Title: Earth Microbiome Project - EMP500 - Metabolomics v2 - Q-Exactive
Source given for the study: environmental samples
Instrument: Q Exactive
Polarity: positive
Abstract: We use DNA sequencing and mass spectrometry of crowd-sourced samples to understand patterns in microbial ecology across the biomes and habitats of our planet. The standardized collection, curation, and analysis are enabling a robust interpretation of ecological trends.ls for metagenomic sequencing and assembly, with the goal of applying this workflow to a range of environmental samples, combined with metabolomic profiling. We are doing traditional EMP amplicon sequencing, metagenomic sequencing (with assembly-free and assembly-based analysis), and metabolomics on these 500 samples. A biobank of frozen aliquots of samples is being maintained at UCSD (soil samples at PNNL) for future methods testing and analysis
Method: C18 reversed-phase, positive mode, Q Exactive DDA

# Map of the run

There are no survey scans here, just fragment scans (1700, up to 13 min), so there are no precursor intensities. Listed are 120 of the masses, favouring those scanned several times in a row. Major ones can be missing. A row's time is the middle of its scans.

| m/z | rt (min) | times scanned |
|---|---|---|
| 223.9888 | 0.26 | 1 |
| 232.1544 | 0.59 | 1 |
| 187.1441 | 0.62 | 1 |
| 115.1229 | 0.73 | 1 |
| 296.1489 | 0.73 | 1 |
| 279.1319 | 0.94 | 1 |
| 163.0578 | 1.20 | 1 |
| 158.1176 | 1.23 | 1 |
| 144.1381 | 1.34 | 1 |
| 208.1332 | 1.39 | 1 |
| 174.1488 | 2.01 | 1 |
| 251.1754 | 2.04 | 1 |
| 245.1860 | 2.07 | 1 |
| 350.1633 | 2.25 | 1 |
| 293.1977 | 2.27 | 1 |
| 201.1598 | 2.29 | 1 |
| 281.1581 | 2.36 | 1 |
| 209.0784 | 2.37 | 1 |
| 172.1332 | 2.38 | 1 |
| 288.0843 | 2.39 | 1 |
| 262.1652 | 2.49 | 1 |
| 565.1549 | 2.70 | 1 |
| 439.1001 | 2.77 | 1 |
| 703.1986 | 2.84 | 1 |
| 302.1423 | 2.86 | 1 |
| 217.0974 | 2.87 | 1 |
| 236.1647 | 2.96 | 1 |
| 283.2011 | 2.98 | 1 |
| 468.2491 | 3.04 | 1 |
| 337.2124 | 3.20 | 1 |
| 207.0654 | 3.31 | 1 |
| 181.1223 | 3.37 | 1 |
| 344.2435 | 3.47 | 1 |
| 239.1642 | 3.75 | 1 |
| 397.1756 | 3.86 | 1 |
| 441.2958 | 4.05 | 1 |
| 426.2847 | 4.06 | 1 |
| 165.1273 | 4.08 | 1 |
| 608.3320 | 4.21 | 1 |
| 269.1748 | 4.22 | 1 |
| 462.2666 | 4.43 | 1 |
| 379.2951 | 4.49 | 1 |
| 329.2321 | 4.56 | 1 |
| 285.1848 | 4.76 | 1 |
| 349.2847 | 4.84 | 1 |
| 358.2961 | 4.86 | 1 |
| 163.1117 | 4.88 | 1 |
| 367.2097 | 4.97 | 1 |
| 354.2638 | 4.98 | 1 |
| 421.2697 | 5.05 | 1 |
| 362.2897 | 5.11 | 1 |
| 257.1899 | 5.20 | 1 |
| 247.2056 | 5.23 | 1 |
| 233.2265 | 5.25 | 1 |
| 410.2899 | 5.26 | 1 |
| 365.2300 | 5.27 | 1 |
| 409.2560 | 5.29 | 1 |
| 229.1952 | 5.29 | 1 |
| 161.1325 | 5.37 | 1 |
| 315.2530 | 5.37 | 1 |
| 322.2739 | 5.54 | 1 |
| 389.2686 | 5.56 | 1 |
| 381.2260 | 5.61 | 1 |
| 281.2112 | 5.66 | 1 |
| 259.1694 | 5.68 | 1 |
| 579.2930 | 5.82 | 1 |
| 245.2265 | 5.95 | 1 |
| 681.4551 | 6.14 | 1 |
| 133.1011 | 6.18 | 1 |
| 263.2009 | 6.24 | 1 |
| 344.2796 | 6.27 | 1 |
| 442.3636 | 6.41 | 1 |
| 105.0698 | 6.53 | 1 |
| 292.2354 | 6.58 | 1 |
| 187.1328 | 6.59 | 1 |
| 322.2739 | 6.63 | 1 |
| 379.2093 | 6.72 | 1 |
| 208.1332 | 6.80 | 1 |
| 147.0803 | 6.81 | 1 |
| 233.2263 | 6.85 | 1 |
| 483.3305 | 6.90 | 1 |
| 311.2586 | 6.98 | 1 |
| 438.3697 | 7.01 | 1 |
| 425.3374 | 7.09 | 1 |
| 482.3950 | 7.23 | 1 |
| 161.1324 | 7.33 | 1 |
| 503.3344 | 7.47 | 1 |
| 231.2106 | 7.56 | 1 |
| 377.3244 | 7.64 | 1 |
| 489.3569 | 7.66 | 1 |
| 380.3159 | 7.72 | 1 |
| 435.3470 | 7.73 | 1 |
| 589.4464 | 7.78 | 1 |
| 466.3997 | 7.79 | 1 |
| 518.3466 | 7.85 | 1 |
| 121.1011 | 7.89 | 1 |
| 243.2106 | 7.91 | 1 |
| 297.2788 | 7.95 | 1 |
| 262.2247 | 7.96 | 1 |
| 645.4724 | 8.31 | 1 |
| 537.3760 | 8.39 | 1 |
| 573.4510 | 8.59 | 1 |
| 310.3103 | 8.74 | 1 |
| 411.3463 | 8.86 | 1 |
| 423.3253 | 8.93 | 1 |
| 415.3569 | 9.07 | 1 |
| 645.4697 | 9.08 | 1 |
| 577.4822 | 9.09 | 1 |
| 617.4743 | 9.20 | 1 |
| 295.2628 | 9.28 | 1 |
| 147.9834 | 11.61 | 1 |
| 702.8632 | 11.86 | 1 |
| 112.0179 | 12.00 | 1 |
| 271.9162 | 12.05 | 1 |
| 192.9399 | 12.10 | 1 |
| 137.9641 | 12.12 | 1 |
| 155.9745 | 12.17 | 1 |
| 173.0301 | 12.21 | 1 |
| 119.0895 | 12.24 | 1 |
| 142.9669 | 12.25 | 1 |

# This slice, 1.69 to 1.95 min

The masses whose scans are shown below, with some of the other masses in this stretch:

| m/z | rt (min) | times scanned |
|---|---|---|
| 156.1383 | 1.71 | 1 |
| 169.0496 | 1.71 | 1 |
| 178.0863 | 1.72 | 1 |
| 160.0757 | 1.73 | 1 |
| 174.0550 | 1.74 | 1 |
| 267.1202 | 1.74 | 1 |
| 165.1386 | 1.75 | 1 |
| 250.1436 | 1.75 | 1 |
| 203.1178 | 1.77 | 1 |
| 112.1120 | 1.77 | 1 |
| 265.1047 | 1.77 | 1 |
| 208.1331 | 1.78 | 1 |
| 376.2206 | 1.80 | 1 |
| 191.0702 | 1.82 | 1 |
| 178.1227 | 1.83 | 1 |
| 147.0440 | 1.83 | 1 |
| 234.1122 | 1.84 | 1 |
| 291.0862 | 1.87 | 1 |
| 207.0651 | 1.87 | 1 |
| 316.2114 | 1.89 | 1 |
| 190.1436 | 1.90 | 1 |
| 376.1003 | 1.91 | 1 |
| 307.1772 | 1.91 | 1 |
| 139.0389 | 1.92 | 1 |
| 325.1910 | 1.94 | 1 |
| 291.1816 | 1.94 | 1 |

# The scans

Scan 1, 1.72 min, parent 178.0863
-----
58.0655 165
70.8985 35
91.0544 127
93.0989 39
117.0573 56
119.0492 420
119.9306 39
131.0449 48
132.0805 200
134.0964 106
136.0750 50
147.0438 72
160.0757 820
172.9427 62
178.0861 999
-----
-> Composition C10H12NO2+; not identified further.
Fragment ions:
- 178.0861 precursor
- 160.0757 C10H10NO+
- 147.0438 C9H7O2+
- 136.0750 C8H10NO+
- 134.0964 C9H12N+
- 132.0805 C9H10N+
- 119.0492 C8H7O+
- 91.0544 C7H7+
- 58.0655 C3H8N+

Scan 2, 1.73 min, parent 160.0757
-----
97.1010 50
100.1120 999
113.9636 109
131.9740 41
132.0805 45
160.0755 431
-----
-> Tentative composition C10H10NO+. Much of the strong signal is not assigned to this ion.

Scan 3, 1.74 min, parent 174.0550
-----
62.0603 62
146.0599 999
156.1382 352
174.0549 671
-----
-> C10H8NO2+; most likely C10H7NO2 as [M+H]+. No structure assigned.
Fragment ions:
- 174.0549 precursor
- 146.0599 C9H8NO+
Ranked candidates for C10H7NO2 [M+H]+:
- N-Phenylmaleimide, O=C1C=CC(=O)N1c1ccccc1: 0.15
- 2-quinolinecarboxylic acid, O=C(O)c1ccc2ccccc2n1: 0.04
- other: 0.81

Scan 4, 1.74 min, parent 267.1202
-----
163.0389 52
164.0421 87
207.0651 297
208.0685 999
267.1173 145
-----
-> Tentative composition C12H20NaO5+. This ion alone may not settle the call.

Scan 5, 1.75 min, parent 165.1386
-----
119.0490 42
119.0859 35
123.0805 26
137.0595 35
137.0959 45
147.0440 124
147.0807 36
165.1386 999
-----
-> Fragments with one fitting formula: 119.0859 C9H11+. No confident formula. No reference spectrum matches.

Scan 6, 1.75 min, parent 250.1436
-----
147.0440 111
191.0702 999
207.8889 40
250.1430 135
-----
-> Composition C14H20NO3+; not identified further.
Fragment ions:
- 250.1430 precursor
- 191.0702 C11H11O3+
- 147.0440 C9H7O2+

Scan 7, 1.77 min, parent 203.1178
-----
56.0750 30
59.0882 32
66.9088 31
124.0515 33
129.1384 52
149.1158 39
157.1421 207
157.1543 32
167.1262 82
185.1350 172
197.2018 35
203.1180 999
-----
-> Tentative composition C12H15N2O+. This scan alone may not settle the call.

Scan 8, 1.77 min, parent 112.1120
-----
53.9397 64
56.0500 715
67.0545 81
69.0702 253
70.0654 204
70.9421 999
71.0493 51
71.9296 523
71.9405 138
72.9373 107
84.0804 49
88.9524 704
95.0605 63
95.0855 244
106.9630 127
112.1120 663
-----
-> Composition C7H14N+; not identified further.

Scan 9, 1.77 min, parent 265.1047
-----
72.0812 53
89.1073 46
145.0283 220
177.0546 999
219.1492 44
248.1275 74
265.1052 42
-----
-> Tentative composition C12H18NaO5+. This ion alone may not settle the call.
Fragment ions:
- 265.1052 precursor
- 177.0546 C10H9O3+
- 145.0283 C9H5O2+

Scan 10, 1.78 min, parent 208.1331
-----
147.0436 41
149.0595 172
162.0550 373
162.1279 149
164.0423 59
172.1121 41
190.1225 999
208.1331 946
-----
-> Composition C12H18NO2+; not identified further.
Fragment ions:
- 208.1331 precursor
- 190.1225 C12H16NO+
- 172.1121 C12H14N+
- 162.1279 C11H16N+
- 149.0595 C9H9O2+

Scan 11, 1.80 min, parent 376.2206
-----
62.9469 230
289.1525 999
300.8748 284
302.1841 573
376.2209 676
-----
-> Tentative composition C18H31N3NaO4+.
Fragment ions:
- 376.2209 precursor
- 302.1841 C15H25N3NaO2+
- 289.1525 C14H22N2NaO3+

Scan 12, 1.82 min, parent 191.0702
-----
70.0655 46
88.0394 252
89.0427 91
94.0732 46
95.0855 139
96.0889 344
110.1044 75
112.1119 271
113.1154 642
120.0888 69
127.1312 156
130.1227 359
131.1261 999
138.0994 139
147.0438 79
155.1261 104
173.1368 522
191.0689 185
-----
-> Tentative composition C11H11O3+. This ion alone may not settle the call. Much of the strong signal is not assigned to this ion.

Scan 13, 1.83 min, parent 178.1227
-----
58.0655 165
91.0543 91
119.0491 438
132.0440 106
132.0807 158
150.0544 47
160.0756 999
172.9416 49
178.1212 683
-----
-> Tentative composition C11H16NO+.

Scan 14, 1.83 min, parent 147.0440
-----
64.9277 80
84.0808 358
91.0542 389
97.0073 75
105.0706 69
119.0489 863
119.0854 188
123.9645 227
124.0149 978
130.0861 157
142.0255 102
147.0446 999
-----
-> Neutral losses: CO to 119.0489. Fragments with one fitting formula: 91.0542 C7H7+, 84.0808 C5H10N+. Often a marker: 91.0542 (benzyl or tropylium), 84.0808 (lysine or pipecolate immonium); isomers are possible. No confident formula. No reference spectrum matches.

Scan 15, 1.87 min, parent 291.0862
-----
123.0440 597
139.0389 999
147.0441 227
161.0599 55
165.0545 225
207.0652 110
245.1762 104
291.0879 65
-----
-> [M+H]+, C15H14O6, Oc1cc(O)c2c(c1)OC(c1ccc(O)c(O)c1)C(O)C2, epicatechin [level 2] Alternative with the same formula: 3`,4,4`,5,7-Pentahydroxyflavan (Oc1cc(O)c2c(c1)OC(c1ccc(O)c(O)c1)CC2O).
Fragment ions:
- 291.0879 precursor
- 207.0652 C11H11O4+
- 165.0545 C9H9O3+
- 161.0599 C10H9O2+
- 147.0441 C9H7O2+
- 139.0389 C7H7O3+
- 123.0440 C7H7O2+

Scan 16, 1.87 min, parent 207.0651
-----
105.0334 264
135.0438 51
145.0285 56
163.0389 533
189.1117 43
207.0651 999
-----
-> Composition C11H11O4+; not identified further.
Fragment ions:
- 207.0651 precursor
- 163.0389 C9H7O3+
- 145.0285 C9H5O2+
- 135.0438 C8H7O2+
- 105.0334 C7H5O+

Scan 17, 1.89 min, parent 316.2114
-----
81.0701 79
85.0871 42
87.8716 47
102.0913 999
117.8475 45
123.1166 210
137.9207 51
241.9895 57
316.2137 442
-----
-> C16H30NO5+; most likely C16H29NO5 as [M+H]+. No structure assigned.
Fragment ions:
- 316.2137 precursor
- 123.1166 C9H15+
- 102.0913 C5H12NO+
- 81.0701 C6H9+
Ranked candidates for C16H29NO5 [M+H]+:
- COC(=O)CCC(=O)OCCN1C(C)(C)CC(O)CC1(C)C: 0.11
- CC1(C)CC(OC(=O)CCCC(=O)O)CC(C)(C)N1CCO (in silico): 0.03
- COC(=O)CCC(=O)OC1CC(C)(C)N(CCO)C(C)(C)C1 (in silico): 0.03
- other: 0.83

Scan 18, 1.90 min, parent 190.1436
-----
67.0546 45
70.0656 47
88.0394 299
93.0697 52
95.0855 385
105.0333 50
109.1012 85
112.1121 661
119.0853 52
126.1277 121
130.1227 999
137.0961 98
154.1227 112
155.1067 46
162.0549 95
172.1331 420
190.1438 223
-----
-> C9H20NO3+; most likely C9H19NO3 as [M+H]+. No structure assigned.
Fragment ions:
- 190.1438 precursor
- 172.1331 C9H18NO2+
- 155.1067 C9H15O2+
- 154.1227 C9H16NO+
- 137.0961 C9H13O+
- 130.1227 C7H16NO+
- 126.1277 C8H16N+
- 119.0853 C9H11+
- 112.1121 C7H14N+
- 109.1012 C8H13+
- 95.0855 C7H11+
- 93.0697 C7H9+
- 88.0394 C3H6NO2+
- 70.0656 C4H8N+
- 67.0546 C5H7+
Ranked candidates for C9H19NO3 [M+H]+:
- CCCCCC(O)C(N)CC(=O)O (in silico): 0.19
- CCCCC(O)CC(N)CC(=O)O (in silico): 0.03
- other: 0.78

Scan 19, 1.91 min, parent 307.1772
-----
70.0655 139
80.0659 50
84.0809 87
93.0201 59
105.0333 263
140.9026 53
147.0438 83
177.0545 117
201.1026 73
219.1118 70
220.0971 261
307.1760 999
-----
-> Fragments with one fitting formula: 84.0809 C5H10N+, 70.0655 C4H8N+. Often a marker: 84.0809 (lysine or pipecolate immonium), 70.0655 (proline immonium); isomers are possible. Candidate ion formulas, none certain: C15H23N4O3+, score 0.15. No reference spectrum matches.

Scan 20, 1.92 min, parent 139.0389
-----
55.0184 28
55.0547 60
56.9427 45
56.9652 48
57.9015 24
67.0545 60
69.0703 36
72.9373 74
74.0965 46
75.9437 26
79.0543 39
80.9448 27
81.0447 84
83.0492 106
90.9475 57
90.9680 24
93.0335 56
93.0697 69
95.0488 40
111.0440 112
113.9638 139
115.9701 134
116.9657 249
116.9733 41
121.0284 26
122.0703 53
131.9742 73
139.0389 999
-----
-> Tentative composition C7H7O3+.

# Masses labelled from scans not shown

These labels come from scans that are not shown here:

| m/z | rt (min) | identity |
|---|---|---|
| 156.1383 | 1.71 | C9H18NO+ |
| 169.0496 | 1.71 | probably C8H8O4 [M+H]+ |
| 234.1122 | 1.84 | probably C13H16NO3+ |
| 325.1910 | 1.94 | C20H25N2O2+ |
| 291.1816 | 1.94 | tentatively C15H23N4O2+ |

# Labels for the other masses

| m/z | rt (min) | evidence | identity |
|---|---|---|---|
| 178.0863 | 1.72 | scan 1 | C10H12NO2+ |
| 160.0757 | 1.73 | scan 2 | tentatively C10H10NO+ (the spectrum may be mixed) |
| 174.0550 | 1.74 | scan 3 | probably C10H7NO2 [M+H]+ |
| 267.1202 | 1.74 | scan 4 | tentatively C12H20NaO5+ |
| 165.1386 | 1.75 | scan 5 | unlabelled |
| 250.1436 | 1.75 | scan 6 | C14H20NO3+ |
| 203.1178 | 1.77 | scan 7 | tentatively C12H15N2O+ |
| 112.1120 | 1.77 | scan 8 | probably C7H14N+ |
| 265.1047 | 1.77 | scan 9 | tentatively C12H18NaO5+ |
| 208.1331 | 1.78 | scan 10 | C12H18NO2+ |
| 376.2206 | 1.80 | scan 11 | tentatively C18H31N3NaO4+ |
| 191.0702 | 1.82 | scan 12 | tentatively C11H11O3+ (the spectrum may be mixed) |
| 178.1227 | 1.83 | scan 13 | tentatively C11H16NO+ |
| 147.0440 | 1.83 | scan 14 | unlabelled |
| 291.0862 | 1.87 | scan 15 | putatively epicatechin or an isomer, C15H14O6 [M+H]+ |
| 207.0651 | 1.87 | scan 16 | C11H11O4+ |
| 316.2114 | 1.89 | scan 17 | probably C16H29NO5 [M+H]+ |
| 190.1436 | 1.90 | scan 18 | probably C9H19NO3 [M+H]+ |
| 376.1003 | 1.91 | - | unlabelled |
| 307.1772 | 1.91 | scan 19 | unlabelled |
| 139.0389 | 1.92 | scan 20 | tentatively C7H7O3+ |